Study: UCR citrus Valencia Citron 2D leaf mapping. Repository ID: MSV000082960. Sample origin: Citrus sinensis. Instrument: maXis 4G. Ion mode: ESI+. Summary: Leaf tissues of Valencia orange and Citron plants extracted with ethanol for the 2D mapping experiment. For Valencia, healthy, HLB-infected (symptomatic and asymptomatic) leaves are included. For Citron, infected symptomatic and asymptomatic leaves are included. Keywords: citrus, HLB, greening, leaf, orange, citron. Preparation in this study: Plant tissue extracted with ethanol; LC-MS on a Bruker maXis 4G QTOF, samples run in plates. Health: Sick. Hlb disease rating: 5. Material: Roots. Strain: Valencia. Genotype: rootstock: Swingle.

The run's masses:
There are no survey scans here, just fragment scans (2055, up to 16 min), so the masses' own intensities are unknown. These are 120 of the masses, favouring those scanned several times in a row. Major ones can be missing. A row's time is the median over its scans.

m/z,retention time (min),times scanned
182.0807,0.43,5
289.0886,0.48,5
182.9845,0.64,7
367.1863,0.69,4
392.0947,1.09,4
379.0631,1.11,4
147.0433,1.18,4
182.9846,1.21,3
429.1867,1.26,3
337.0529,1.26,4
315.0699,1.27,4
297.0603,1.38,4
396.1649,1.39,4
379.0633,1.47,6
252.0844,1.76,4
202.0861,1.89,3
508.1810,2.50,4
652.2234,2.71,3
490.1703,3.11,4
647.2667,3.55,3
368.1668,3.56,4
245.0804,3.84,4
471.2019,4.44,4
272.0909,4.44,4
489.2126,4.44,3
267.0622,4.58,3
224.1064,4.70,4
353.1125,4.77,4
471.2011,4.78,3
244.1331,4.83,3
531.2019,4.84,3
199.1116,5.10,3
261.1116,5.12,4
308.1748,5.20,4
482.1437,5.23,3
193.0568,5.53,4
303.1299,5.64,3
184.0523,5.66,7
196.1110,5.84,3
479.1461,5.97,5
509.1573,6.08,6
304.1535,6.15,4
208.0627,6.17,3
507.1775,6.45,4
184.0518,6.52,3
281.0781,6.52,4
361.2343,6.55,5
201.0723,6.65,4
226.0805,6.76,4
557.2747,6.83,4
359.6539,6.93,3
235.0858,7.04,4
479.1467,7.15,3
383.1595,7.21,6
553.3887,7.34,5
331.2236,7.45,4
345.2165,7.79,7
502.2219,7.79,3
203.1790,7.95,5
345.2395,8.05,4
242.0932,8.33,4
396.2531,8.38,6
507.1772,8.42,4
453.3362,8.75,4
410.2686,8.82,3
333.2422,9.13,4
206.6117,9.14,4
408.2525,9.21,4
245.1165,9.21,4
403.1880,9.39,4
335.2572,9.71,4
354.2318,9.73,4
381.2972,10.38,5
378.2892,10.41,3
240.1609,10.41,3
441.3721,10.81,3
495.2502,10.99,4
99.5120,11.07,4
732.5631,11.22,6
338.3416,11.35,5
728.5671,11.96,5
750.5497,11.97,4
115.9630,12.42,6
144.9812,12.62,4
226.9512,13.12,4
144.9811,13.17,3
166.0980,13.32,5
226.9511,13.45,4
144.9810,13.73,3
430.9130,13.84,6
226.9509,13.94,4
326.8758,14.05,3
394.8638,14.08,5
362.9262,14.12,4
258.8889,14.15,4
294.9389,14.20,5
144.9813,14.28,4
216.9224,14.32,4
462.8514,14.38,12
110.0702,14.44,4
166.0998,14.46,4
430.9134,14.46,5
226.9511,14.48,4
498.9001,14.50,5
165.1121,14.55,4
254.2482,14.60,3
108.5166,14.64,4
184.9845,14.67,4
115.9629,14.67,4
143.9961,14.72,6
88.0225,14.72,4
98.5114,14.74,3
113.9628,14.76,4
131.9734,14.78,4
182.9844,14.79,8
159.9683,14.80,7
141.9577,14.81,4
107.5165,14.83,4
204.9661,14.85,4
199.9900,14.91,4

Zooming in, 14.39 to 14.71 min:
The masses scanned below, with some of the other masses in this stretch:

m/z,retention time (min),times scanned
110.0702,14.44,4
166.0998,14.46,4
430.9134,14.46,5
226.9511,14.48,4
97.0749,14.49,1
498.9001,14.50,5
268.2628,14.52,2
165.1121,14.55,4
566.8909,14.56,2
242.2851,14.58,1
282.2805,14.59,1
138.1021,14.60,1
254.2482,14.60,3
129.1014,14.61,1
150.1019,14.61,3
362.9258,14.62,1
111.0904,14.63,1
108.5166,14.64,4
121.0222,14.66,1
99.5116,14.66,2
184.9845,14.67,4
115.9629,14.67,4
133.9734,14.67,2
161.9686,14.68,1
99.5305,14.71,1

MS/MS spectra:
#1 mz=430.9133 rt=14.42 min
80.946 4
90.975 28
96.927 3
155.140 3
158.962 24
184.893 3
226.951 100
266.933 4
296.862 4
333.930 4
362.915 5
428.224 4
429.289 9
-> Reads as salt cluster ion. Estimated probability 0.80.

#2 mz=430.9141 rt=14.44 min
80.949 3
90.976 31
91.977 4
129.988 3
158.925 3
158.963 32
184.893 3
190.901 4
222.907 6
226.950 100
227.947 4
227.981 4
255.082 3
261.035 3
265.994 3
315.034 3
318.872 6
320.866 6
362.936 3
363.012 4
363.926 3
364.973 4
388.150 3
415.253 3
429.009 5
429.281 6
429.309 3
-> Reads as salt cluster ion. Estimated probability 0.80.

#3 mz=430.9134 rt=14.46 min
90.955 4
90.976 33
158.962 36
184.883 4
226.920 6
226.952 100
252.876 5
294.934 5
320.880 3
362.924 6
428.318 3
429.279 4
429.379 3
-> Reads as salt cluster ion. Estimated probability 0.80.

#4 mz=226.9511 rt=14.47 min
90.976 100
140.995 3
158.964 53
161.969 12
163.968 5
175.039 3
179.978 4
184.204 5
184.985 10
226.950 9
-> Reads as salt cluster ion. Estimated probability 0.80.

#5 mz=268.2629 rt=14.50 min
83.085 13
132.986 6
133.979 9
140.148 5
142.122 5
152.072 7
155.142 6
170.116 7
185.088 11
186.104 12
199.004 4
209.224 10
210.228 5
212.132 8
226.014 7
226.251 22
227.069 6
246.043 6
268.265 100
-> Tentative composition C17H34NO+. A better scan would help confirm this.

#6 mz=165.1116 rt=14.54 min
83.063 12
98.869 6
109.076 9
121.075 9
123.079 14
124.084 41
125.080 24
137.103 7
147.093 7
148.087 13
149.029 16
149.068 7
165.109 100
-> Tentative composition C6H14N4Na+. The call may need more than this one scan. Estimated probability 0.52.

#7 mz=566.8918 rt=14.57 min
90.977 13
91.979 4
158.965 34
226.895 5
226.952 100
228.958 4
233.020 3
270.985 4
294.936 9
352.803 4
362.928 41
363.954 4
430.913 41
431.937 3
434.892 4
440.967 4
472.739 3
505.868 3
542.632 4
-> Reads as salt cluster ion. Estimated probability 0.80.

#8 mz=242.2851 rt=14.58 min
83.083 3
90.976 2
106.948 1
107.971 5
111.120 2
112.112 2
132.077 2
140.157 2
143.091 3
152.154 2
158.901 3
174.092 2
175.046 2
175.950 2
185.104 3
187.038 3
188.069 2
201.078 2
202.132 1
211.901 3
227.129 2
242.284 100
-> Tentative composition C16H36N+. A better scan would help confirm this.

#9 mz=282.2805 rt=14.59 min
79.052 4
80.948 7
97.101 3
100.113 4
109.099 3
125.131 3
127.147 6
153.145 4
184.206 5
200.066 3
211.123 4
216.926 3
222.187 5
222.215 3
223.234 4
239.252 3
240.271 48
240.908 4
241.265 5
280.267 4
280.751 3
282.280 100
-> Composition C18H36NO+; not identified further. A better scan would help confirm this.

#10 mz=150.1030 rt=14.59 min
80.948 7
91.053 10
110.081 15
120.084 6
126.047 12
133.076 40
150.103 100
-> Ion C8H12N3+, likely [M+H]+ of C8H11N3; structure open. A better scan would help confirm this. Estimated probability 0.90.

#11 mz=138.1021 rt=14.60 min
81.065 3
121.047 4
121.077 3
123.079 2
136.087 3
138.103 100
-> Ion C7H12N3+, likely [M+H]+ of C7H11N3; structure open.

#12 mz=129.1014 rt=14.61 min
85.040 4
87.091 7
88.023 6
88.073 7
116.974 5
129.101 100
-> Peaks explained: 87.091 C4H11N2+, 85.040 C3H5N2O+. Tentative composition C6H13N2O+.

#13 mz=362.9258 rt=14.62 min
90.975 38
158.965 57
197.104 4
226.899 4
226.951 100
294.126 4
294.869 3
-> Reads as salt cluster ion. Estimated probability 0.80.

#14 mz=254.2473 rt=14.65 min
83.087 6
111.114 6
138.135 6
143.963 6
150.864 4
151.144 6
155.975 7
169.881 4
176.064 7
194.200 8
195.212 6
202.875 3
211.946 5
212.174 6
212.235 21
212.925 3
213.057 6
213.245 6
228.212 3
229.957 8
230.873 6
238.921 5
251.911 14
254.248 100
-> Tentative composition C16H32NO+. A better scan would help confirm this.

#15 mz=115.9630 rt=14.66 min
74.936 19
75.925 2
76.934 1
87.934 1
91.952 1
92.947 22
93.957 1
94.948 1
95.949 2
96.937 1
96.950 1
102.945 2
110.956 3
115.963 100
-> Reads as inorganic or metal-containing ion. Estimated probability 0.80.

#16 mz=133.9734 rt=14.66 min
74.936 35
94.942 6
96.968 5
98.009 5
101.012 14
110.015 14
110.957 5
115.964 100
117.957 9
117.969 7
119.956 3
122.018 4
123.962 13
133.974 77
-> Reads as inorganic or metal-containing ion. Estimated probability 0.80.

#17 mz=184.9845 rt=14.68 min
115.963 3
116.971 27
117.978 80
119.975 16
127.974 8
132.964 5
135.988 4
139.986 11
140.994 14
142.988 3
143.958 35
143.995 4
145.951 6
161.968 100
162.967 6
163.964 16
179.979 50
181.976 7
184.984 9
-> Reads as inorganic or metal-containing ion. Estimated probability 0.80.

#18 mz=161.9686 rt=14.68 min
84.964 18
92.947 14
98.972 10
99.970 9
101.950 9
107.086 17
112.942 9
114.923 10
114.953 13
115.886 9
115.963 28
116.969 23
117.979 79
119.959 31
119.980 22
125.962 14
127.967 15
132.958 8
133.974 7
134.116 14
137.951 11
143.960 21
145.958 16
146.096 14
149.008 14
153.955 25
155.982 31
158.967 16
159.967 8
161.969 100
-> Reads as inorganic or metal-containing ion. A better scan would help confirm this. Estimated probability 0.78.

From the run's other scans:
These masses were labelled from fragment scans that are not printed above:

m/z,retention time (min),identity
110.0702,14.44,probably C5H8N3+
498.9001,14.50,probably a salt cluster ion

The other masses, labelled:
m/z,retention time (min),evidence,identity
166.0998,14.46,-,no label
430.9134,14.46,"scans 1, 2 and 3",probably a salt cluster ion
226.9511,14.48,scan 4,probably a salt cluster ion
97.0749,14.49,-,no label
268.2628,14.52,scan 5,tentatively C17H34NO+
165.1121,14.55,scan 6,tentatively C6H14N4Na+
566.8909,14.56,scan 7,probably a salt cluster ion
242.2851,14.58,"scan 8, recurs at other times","tentatively C16H36N+ (perhaps background, or a peak's tail)"
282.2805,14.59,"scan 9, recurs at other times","probably C18H36NO+ (perhaps background, or a peak's tail)"
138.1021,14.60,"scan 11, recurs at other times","probably C7H11N3 [M+H]+ (perhaps background, or a peak's tail)"
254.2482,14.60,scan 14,tentatively C16H32NO+
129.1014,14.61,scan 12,tentatively C6H13N2O+
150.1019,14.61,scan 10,probably C8H11N3 [M+H]+
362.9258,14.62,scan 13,probably a salt cluster ion
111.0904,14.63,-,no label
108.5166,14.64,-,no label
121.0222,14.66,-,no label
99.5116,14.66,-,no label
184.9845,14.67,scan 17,probably an inorganic or metal-containing ion
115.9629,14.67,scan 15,probably an inorganic or metal-containing ion
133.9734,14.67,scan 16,probably an inorganic or metal-containing ion
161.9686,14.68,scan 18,probably an inorganic or metal-containing ion
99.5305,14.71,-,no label